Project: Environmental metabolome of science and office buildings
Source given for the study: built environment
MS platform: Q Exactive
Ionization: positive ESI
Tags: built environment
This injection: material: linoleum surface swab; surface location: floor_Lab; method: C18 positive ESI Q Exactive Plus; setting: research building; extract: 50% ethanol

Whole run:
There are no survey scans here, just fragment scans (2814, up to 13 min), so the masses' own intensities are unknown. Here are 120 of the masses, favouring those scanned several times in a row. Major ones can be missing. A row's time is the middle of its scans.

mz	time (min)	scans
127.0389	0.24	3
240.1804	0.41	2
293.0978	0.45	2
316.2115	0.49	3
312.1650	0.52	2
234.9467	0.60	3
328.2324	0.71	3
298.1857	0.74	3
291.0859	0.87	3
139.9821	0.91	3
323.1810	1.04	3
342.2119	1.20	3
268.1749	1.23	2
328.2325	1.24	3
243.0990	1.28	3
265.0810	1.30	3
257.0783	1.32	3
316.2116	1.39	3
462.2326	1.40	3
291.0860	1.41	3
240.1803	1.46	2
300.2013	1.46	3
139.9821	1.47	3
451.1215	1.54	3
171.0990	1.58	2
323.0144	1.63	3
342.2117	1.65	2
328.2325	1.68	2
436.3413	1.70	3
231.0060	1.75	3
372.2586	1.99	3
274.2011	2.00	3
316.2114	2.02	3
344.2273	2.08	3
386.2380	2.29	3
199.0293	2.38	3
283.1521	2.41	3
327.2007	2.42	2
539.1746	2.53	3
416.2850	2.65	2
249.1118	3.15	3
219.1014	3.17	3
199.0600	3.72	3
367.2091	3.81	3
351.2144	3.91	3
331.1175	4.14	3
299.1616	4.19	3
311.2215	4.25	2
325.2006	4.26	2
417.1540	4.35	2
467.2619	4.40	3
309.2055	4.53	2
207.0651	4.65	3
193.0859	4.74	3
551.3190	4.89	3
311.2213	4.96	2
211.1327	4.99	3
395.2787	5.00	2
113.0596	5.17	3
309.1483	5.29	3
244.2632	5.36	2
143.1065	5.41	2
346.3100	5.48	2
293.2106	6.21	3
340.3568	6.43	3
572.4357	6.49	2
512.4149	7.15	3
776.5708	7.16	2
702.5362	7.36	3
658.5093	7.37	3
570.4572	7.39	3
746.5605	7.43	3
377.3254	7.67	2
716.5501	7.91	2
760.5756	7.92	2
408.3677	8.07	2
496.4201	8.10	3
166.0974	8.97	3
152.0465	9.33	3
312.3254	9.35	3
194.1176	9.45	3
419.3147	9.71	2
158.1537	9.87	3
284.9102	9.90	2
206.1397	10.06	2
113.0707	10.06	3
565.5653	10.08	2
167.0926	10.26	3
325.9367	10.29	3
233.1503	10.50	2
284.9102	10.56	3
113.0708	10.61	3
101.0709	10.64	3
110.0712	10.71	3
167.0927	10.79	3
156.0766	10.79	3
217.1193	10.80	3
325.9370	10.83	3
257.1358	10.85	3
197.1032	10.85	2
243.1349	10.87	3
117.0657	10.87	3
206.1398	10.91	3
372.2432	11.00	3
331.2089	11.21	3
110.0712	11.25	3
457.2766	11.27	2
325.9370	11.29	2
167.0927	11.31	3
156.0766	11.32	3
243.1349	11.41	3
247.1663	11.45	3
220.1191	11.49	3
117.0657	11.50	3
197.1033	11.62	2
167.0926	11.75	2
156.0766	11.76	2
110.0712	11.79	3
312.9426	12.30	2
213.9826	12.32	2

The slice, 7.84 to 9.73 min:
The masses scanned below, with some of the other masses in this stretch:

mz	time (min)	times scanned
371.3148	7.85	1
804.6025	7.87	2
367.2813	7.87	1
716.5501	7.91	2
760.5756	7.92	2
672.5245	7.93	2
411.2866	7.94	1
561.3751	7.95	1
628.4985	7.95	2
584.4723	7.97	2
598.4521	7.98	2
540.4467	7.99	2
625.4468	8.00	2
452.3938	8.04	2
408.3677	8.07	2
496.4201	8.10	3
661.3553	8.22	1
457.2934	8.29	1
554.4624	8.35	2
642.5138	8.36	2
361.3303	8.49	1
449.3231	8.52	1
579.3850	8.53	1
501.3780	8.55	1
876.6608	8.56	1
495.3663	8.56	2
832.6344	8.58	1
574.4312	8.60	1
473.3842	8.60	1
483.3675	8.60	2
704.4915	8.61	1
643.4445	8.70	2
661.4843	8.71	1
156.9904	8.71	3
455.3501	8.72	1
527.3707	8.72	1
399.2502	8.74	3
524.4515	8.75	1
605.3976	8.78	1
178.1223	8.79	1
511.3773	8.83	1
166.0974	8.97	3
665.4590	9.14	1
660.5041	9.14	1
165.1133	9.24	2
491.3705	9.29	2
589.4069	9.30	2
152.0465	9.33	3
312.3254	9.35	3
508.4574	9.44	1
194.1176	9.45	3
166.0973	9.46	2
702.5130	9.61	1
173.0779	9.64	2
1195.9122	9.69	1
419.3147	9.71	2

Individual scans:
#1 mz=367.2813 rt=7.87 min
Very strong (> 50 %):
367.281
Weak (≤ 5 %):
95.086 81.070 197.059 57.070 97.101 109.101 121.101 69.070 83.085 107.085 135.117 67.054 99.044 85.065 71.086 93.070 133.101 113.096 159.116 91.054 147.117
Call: C20H40NaO4+; most likely C20H40O4 as [M+Na]+. No structure assigned. This ion alone may not settle the call. Estimated probability 0.80.
Assigned peaks: 367.281 C20H40NaO4+ (precursor); 159.116 C12H15+; 147.117 C11H15+; 135.117 C10H15+; 133.101 C10H13+; 121.101 C9H13+; 113.096 C7H13O+; 109.101 C8H13+; 107.085 C8H11+; 99.044 C5H7O2+; 97.101 C7H13+; 95.086 C7H11+; 93.070 C7H9+; 91.054 C7H7+; 85.065 C5H9O+; 83.085 C6H11+; 81.070 C6H9+; 71.086 C5H11+; 69.070 C5H9+; 67.054 C5H7+; 57.070 C4H9+

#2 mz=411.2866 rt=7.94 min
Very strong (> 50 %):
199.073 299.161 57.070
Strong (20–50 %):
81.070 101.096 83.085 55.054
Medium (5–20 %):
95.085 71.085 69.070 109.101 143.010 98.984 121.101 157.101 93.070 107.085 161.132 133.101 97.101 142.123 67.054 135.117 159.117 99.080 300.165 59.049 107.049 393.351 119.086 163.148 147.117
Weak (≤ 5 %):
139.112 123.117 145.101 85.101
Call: Composition C25H40NaO3+; not identified further. This ion alone may not settle the call. Estimated probability 0.95.
Assigned peaks: 299.161 C17H24NaO3+; 199.073 C11H12NaO2+; 163.148 C12H19+; 161.132 C12H17+; 159.117 C12H15+; 157.101 C12H13+; 147.117 C11H15+; 145.101 C11H13+; 143.010 C7H4NaO2+; 139.112 C9H15O+; 135.117 C10H15+; 133.101 C10H13+; 123.117 C9H15+; 121.101 C9H13+; 119.086 C9H11+; 109.101 C8H13+; 107.085 C8H11+; 107.049 C7H7O+; 101.096 C6H13O+; 99.080 C6H11O+; 97.101 C7H13+; 95.085 C7H11+; 93.070 C7H9+; 85.101 C6H13+; 83.085 C6H11+; 81.070 C6H9+; 71.085 C5H11+; 69.070 C5H9+; 67.054 C5H7+; 59.049 C3H7O+; 57.070 C4H9+; 55.054 C4H7+

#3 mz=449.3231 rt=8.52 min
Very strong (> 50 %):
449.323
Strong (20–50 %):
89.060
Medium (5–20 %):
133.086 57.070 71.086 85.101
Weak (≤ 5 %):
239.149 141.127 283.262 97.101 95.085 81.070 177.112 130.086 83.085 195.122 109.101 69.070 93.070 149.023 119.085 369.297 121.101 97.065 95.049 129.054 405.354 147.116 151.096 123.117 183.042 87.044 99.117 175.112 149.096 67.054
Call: Tentative composition C25H46NaO5+.
Assigned peaks: 449.323 C25H46NaO5+ (precursor); 369.297 C20H42NaO4+; 283.262 C18H35O2+; 195.122 C8H19O5+; 141.127 C9H17O+; 119.085 C9H11+; 109.101 C8H13+; 97.101 C7H13+; 95.085 C7H11+; 93.070 C7H9+; 85.101 C6H13+; 83.085 C6H11+; 81.070 C6H9+; 71.086 C5H11+; 69.070 C5H9+; 57.070 C4H9+

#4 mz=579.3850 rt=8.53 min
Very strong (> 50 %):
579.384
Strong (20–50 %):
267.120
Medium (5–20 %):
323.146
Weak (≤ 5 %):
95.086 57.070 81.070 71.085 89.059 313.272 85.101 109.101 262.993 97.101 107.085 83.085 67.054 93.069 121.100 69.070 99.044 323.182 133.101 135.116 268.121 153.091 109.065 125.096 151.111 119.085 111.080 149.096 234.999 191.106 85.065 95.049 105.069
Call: Tentative composition C31H56NaO8+.
Assigned peaks: 579.384 C31H56NaO8+ (precursor); 323.182 C16H28NaO5+; 323.146 C15H24NaO6+; 267.120 C12H20NaO5+; 133.101 C10H13+; 121.100 C9H13+; 109.101 C8H13+; 107.085 C8H11+; 99.044 C5H7O2+; 97.101 C7H13+; 95.086 C7H11+; 93.069 C7H9+; 85.101 C6H13+; 83.085 C6H11+; 81.070 C6H9+; 71.085 C5H11+; 69.070 C5H9+; 67.054 C5H7+; 57.070 C4H9+

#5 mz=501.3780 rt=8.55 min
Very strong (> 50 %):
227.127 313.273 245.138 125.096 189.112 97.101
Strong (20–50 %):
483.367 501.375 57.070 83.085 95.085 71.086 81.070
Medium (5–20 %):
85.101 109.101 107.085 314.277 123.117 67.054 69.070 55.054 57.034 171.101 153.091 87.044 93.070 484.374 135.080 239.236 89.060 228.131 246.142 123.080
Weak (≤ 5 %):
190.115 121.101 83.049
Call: Tentative composition C28H53O7+.
Assigned peaks: 501.375 C28H53O7+ (precursor); 483.367 C28H51O6+; 313.273 C19H37O3+; 245.138 C12H21O5+; 239.236 C16H31O+; 227.127 C12H19O4+; 189.112 C9H17O4+; 171.101 C9H15O3+; 153.091 C9H13O2+; 135.080 C9H11O+; 125.096 C8H13O+; 123.117 C9H15+; 123.080 C8H11O+; 121.101 C9H13+; 109.101 C8H13+; 107.085 C8H11+; 97.101 C7H13+; 95.085 C7H11+; 93.070 C7H9+; 87.044 C4H7O2+; 85.101 C6H13+; 83.085 C6H11+; 83.049 C5H7O+; 81.070 C6H9+; 71.086 C5H11+; 69.070 C5H9+; 67.054 C5H7+; 57.070 C4H9+; 57.034 C3H5O+; 55.054 C4H7+

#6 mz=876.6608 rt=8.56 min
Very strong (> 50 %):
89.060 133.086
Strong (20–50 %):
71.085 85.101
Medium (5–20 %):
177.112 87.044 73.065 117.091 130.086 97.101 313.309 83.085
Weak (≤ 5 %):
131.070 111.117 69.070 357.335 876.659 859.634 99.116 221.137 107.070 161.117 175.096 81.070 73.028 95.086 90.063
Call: Tentatively CCCCCCCCCCCCCCCCOCCOCCOCCOCCOCCOCCOCCOCCOCCOCCOCCOCCOCCOCCO or a related isomer (C44H90O15, [M+NH4]+). Estimated probability 0.52.
Structure candidates for C44H90O15 [M+NH4]+, most likely first: CCCCCCCCCCCCCCCCOCCOCCOCCOCCOCCOCCOCCOCCOCCOCCOCCOCCOCCOCCO: 43%; something else: 57%
Assigned peaks: 876.659 C44H94NO15+ (precursor); 313.309 C20H41O2+; 177.112 C8H17O4+; 133.086 C6H13O3+; 131.070 C6H11O3+; 117.091 C6H13O2+; 111.117 C8H15+; 97.101 C7H13+; 89.060 C4H9O2+; 87.044 C4H7O2+; 85.101 C6H13+; 83.085 C6H11+; 73.065 C4H9O+; 71.085 C5H11+

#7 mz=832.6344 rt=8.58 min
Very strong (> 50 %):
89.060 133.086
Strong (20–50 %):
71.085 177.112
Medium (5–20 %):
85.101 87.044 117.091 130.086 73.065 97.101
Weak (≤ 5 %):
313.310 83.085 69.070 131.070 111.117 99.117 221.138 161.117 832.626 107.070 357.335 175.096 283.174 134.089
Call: Tentatively CCCCCCCCCCCCCCCCOCCOCCOCCOCCOCCOCCOCCOCCOCCOCCOCCOCCOCCO or a related isomer (C42H86O14, [M+NH4]+). Estimated probability 0.56.
Assigned peaks: 832.626 C42H90NO14+ (precursor); 313.310 C20H41O2+; 177.112 C8H17O4+; 133.086 C6H13O3+; 131.070 C6H11O3+; 117.091 C6H13O2+; 97.101 C7H13+; 89.060 C4H9O2+; 87.044 C4H7O2+; 85.101 C6H13+; 83.085 C6H11+; 73.065 C4H9O+; 71.085 C5H11+; 69.070 C5H9+

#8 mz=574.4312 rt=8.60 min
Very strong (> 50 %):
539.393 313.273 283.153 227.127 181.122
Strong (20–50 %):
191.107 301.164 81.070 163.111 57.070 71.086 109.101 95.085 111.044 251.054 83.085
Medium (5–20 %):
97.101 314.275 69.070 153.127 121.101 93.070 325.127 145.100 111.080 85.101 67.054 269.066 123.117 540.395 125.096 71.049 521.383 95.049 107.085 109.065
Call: Tentative composition C31H60NO8+.
Assigned peaks: 539.393 C31H55O7+; 521.383 C31H53O6+; 313.273 C19H37O3+; 301.164 C15H25O6+; 283.153 C15H23O5+; 227.127 C12H19O4+; 191.107 C12H15O2+; 181.122 C11H17O2+; 163.111 C11H15O+; 153.127 C10H17O+; 145.100 C11H13+; 125.096 C8H13O+; 123.117 C9H15+; 121.101 C9H13+; 111.080 C7H11O+; 111.044 C6H7O2+; 109.101 C8H13+; 109.065 C7H9O+; 107.085 C8H11+; 97.101 C7H13+; 95.085 C7H11+; 95.049 C6H7O+; 93.070 C7H9+; 85.101 C6H13+; 83.085 C6H11+; 81.070 C6H9+; 71.086 C5H11+; 71.049 C4H7O+; 69.070 C5H9+; 67.054 C5H7+; 57.070 C4H9+

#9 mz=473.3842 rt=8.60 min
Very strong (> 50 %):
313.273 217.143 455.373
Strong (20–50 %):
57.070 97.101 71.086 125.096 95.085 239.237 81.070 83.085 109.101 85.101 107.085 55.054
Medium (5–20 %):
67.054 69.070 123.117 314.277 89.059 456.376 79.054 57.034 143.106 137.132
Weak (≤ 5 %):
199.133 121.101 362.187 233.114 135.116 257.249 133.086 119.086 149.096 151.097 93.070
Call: Tentative composition C27H53O6+.
Assigned peaks: 455.373 C27H51O5+; 313.273 C19H37O3+; 239.237 C16H31O+; 217.143 C11H21O4+; 199.133 C11H19O3+; 143.106 C8H15O2+; 137.132 C10H17+; 135.116 C10H15+; 125.096 C8H13O+; 123.117 C9H15+; 121.101 C9H13+; 109.101 C8H13+; 107.085 C8H11+; 97.101 C7H13+; 95.085 C7H11+; 85.101 C6H13+; 83.085 C6H11+; 81.070 C6H9+; 79.054 C6H7+; 71.086 C5H11+; 69.070 C5H9+; 67.054 C5H7+; 57.070 C4H9+; 57.034 C3H5O+; 55.054 C4H7+

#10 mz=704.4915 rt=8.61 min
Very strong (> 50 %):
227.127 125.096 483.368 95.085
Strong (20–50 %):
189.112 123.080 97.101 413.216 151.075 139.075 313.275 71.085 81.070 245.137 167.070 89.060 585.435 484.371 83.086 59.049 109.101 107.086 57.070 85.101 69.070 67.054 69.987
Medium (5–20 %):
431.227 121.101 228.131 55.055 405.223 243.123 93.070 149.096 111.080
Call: Tentative composition C37H70NO11+. This scan alone may not settle the call. Estimated probability 0.66.
Assigned peaks: 585.435 C33H61O8+; 483.368 C28H51O6+; 431.227 C21H35O9+; 245.137 C12H21O5+; 243.123 C12H19O5+; 227.127 C12H19O4+; 189.112 C9H17O4+; 167.070 C9H11O3+; 151.075 C9H11O2+; 149.096 C10H13O+; 139.075 C8H11O2+; 125.096 C8H13O+; 123.080 C8H11O+; 121.101 C9H13+; 111.080 C7H11O+; 109.101 C8H13+; 107.086 C8H11+; 97.101 C7H13+; 95.085 C7H11+; 93.070 C7H9+; 85.101 C6H13+; 83.086 C6H11+; 81.070 C6H9+; 71.085 C5H11+; 69.070 C5H9+; 67.054 C5H7+; 59.049 C3H7O+; 57.070 C4H9+; 55.055 C4H7+

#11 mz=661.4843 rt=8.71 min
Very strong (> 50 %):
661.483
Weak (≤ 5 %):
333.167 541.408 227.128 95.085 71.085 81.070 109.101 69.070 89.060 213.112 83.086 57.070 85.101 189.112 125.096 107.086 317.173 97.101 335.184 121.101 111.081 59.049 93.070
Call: C34H70NaO10+; most likely C34H70O10 as [M+Na]+. No structure assigned. This ion alone may not settle the call. Estimated probability 0.80.
Assigned peaks: 661.483 C34H70NaO10+ (precursor); 227.128 C12H19O4+; 213.112 C11H17O4+; 189.112 C9H17O4+; 125.096 C8H13O+; 121.101 C9H13+; 111.081 C7H11O+; 109.101 C8H13+; 107.086 C8H11+; 97.101 C7H13+; 95.085 C7H11+; 93.070 C7H9+; 85.101 C6H13+; 83.086 C6H11+; 81.070 C6H9+; 71.085 C5H11+; 69.070 C5H9+; 59.049 C3H7O+; 57.070 C4H9+

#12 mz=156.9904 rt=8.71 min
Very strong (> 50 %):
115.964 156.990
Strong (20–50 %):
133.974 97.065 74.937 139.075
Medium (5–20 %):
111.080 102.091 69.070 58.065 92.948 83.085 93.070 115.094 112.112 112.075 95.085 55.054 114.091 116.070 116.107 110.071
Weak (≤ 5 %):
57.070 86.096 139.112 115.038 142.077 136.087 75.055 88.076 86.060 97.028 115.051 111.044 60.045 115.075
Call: Likely inorganic or metal-containing ion. This scan alone may not settle the call. Estimated probability 0.78.

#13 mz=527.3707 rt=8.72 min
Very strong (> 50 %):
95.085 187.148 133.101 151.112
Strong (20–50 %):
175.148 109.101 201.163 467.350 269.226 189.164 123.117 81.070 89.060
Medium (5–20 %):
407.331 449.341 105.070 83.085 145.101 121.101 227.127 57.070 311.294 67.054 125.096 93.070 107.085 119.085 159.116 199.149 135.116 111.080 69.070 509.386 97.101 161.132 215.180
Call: Tentative composition C33H51O5+. This scan alone may not settle the call. Estimated probability 0.84.
Assigned peaks: 467.350 C31H47O3+; 449.341 C31H45O2+; 407.331 C29H43O+; 311.294 C20H39O2+; 269.226 C20H29+; 227.127 C12H19O4+; 215.180 C16H23+; 201.163 C15H21+; 199.149 C15H19+; 189.164 C14H21+; 187.148 C14H19+; 175.148 C13H19+; 161.132 C12H17+; 159.116 C12H15+; 151.112 C10H15O+; 145.101 C11H13+; 135.116 C10H15+; 133.101 C10H13+; 125.096 C8H13O+; 123.117 C9H15+; 121.101 C9H13+; 119.085 C9H11+; 111.080 C7H11O+; 109.101 C8H13+; 107.085 C8H11+; 105.070 C8H9+; 97.101 C7H13+; 95.085 C7H11+; 93.070 C7H9+; 83.085 C6H11+; 81.070 C6H9+; 69.070 C5H9+; 67.054 C5H7+; 57.070 C4H9+

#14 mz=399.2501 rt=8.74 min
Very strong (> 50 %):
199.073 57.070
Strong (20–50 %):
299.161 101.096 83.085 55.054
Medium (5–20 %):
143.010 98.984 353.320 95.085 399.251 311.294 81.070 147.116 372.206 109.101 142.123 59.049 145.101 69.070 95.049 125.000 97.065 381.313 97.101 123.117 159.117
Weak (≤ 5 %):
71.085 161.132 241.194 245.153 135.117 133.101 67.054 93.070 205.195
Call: [M+H]+ of C18H39O7P, probably Tri(butoxyethyl)phosphate, CCCCOCCOP(=O)(OCCOCCCC)OCCOCCCC. Estimated probability 0.77. Likely class: Organic phosphoric acids and derivatives.
Structure candidates for C18H39O7P [M+H]+, most likely first: Tri(butoxyethyl)phosphate, CCCCOCCOP(=O)(OCCOCCCC)OCCOCCCC: 77%; something else: 23%
Assigned peaks: 399.251 C18H40O7P+ (precursor); 299.161 C12H28O6P+ (piece *OP(=O)(OCCOCCCC)OCCOCCCC); 199.073 C6H16O5P+; 161.132 C12H17+; 159.117 C12H15+; 147.116 C11H15+; 145.101 C11H13+; 143.010 C2H8O5P+; 135.117 C10H15+; 125.000 C2H6O4P+; 123.117 C9H15+; 109.101 C8H13+; 101.096 C6H13O+ (piece *CCOCCCC); 98.984 H4O4P+; 97.101 C7H13+; 97.065 C6H9O+; 95.085 C7H11+; 95.049 C6H7O+; 83.085 C6H11+; 81.070 C6H9+; 71.085 C5H11+; 69.070 C5H9+; 59.049 C3H7O+; 57.070 C4H9+ (piece *CCCC); 55.054 C4H7+

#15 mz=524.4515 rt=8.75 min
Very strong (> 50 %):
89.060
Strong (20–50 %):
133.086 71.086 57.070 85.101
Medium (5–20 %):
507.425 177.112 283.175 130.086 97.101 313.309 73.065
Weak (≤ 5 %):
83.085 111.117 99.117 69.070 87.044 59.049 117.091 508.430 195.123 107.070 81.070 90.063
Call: Tentatively CCCCCCCCCCCCCCCCOCCOCCOCCOCCOCCOCCO or a related isomer (C28H58O7, [M+NH4]+). Estimated probability 0.65.
Assigned peaks: 507.425 C28H59O7+; 283.175 C12H27O7+; 111.117 C8H15+; 97.101 C7H13+; 85.101 C6H13+; 83.085 C6H11+; 73.065 C4H9O+; 71.086 C5H11+; 57.070 C4H9+

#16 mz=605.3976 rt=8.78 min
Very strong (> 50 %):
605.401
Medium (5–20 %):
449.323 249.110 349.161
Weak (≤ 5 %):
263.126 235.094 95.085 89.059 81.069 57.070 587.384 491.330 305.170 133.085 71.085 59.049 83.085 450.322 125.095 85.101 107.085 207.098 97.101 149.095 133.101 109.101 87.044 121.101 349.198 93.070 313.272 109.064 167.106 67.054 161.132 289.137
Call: Low-mass fragments fit 133.101 C10H13+, 133.085 C6H13O3+, 109.101 C8H13+, 107.085 C8H11+, 97.101 C7H13+, 95.085 C7H11+, 89.059 C4H9O2+, 85.101 C6H13+, 83.085 C6H11+, 81.069 C6H9+, 71.085 C5H11+, 59.049 C3H7O+, 57.070 C4H9+.

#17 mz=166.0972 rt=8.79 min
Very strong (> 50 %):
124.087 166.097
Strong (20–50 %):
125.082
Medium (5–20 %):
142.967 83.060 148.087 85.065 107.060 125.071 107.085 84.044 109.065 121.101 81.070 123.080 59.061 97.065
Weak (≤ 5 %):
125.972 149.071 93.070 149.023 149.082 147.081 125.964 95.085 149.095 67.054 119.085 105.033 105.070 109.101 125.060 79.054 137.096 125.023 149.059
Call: C8H12N3O+; most likely C8H11N3O as [M+H]+. No structure assigned. Estimated probability 0.83.
Structure candidates for C8H11N3O [M+H]+, most likely first: N-(2,5-dimethylpyrimidin-4-yl)acetamide, CC(=O)Nc1nc(C)ncc1C (in silico): 9%; CC(=O)Nc1cnc(C)nc1C (in silico): 4%; CC(=O)Nc1nc(C)cnc1C (in silico): 4%; something else: 83%
Assigned peaks: 166.097 C8H12N3O+ (precursor); 149.071 C8H9N2O+; 148.087 C8H10N3+; 125.071 C6H9N2O+; 124.087 C6H10N3+; 109.065 C7H9O+; 107.060 C6H7N2+; 97.065 C6H9O+; 93.070 C7H9+; 85.065 C5H9O+; 84.044 C4H6NO+; 83.060 C4H7N2+; 81.070 C6H9+; 59.061 C2H7N2+

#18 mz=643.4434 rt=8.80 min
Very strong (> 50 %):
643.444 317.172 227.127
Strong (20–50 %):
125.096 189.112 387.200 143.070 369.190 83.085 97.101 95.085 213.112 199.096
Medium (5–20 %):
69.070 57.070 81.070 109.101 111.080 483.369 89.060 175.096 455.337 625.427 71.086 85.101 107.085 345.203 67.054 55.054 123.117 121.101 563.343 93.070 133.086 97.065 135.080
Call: Tentative composition C35H63O10+. Estimated probability 0.78.
Assigned peaks: 643.444 C35H63O10+ (precursor); 483.369 C28H51O6+; 455.337 C26H47O6+; 387.200 C19H31O8+; 369.190 C19H29O7+; 227.127 C12H19O4+; 213.112 C11H17O4+; 199.096 C10H15O4+; 189.112 C9H17O4+; 175.096 C8H15O4+; 143.070 C7H11O3+; 135.080 C9H11O+; 125.096 C8H13O+; 123.117 C9H15+; 121.101 C9H13+; 111.080 C7H11O+; 109.101 C8H13+; 107.085 C8H11+; 97.101 C7H13+; 97.065 C6H9O+; 95.085 C7H11+; 93.070 C7H9+; 85.101 C6H13+; 83.085 C6H11+; 81.070 C6H9+; 71.086 C5H11+; 69.070 C5H9+; 67.054 C5H7+; 57.070 C4H9+; 55.054 C4H7+

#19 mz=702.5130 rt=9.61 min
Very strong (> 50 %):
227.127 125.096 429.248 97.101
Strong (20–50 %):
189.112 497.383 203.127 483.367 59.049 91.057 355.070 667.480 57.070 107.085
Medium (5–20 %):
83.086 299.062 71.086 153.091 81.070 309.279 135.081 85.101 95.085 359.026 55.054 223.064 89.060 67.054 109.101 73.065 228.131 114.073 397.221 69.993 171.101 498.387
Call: C38H72NO10+; most likely C38H68O10 as [M+NH4]+. No structure assigned. Estimated probability 0.98.
Assigned peaks: 497.383 C29H53O6+; 483.367 C28H51O6+; 429.248 C22H37O8+; 309.279 C20H37O2+; 227.127 C12H19O4+; 203.127 C10H19O4+; 189.112 C9H17O4+; 171.101 C9H15O3+; 153.091 C9H13O2+; 135.081 C9H11O+; 125.096 C8H13O+; 109.101 C8H13+; 107.085 C8H11+; 97.101 C7H13+; 95.085 C7H11+; 85.101 C6H13+; 83.086 C6H11+; 81.070 C6H9+; 73.065 C4H9O+; 71.086 C5H11+; 67.054 C5H7+; 59.049 C3H7O+; 57.070 C4H9+; 55.054 C4H7+

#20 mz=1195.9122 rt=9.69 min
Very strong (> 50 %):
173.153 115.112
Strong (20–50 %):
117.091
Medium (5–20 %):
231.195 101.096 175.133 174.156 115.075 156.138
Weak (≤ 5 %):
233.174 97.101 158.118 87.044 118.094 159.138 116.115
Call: Low-mass fragments fit 173.153 C10H21O2+, 156.138 C9H18NO+, 117.091 C6H13O2+, 115.112 C7H15O+, 115.075 C6H11O2+, 101.096 C6H13O+.

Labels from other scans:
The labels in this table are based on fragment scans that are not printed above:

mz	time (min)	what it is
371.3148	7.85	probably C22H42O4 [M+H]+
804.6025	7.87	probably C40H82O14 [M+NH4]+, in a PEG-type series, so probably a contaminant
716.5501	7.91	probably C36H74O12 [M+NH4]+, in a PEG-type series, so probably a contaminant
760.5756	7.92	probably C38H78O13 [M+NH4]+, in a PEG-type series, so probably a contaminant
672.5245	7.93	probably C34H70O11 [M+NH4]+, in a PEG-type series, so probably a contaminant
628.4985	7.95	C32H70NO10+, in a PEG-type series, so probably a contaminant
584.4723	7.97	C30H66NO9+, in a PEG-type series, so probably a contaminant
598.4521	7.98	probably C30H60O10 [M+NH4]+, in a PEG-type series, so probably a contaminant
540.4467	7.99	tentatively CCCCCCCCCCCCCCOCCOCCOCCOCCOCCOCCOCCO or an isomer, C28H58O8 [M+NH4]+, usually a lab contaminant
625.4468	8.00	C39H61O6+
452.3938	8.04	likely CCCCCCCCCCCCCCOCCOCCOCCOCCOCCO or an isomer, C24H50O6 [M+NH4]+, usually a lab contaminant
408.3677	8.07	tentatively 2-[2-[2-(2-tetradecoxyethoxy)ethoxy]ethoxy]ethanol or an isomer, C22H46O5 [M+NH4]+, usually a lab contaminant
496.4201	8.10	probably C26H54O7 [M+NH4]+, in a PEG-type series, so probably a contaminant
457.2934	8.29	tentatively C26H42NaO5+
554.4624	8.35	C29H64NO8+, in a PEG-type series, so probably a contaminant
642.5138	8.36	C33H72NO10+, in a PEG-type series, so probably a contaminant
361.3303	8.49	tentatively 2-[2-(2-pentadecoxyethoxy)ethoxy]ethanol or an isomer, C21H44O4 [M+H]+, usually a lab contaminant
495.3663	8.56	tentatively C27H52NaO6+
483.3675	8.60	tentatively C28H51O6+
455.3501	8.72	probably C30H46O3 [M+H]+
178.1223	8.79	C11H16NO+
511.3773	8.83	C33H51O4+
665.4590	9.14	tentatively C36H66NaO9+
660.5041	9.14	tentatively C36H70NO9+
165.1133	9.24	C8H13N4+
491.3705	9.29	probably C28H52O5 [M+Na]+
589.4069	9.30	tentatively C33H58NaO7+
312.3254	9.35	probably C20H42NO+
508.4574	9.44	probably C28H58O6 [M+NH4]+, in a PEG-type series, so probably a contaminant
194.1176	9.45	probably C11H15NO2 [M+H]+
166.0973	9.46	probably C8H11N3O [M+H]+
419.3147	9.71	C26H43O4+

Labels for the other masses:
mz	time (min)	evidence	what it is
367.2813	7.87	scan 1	probably C20H40O4 [M+Na]+
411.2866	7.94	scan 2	probably C25H40NaO3+
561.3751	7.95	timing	probably [M+K]+ of the molecule that gives 540.4467 (tentatively CCCCCCCCCCCCCCOCCOCCOCCOCCOCCOCCOCCO or an isomer), usually a lab contaminant
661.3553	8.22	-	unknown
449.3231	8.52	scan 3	tentatively C25H46NaO5+
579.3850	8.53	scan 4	tentatively C31H56NaO8+
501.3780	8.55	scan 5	tentatively C28H53O7+
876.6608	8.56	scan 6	tentatively CCCCCCCCCCCCCCCCOCCOCCOCCOCCOCCOCCOCCOCCOCCOCCOCCOCCOCCOCCO or an isomer, C44H90O15 [M+NH4]+, usually a lab contaminant
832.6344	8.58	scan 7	tentatively CCCCCCCCCCCCCCCCOCCOCCOCCOCCOCCOCCOCCOCCOCCOCCOCCOCCOCCO or an isomer, C42H86O14 [M+NH4]+, usually a lab contaminant
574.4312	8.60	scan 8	tentatively C31H60NO8+
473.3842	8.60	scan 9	tentatively C27H53O6+
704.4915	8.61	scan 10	tentatively C37H70NO11+
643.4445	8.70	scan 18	tentatively C35H63O10+
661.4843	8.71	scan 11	probably C34H70O10 [M+Na]+
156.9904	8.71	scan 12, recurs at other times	probably an inorganic or metal-containing ion (perhaps background, or a peak's tail)
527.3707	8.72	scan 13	tentatively C33H51O5+
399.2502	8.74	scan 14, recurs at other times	likely Tri(butoxyethyl)phosphate, C18H39O7P [M+H]+, usually a lab contaminant (perhaps background, or a peak's tail)
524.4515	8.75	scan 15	tentatively CCCCCCCCCCCCCCCCOCCOCCOCCOCCOCCOCCO or an isomer, C28H58O7 [M+NH4]+, usually a lab contaminant
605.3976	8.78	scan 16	unknown
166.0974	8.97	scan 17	probably C8H11N3O [M+H]+
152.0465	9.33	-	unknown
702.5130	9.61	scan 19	probably C38H68O10 [M+NH4]+
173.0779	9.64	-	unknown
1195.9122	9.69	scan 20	unknown

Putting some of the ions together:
- At 7.99 min, 2 masses probably come from one molecule, tentatively CCCCCCCCCCCCCCOCCOCCOCCOCCOCCOCCOCCO or an isomer (C28H58O8), usually a lab contaminant: 540.4467 [M+NH4]+ and 561.3751 [M+K]+.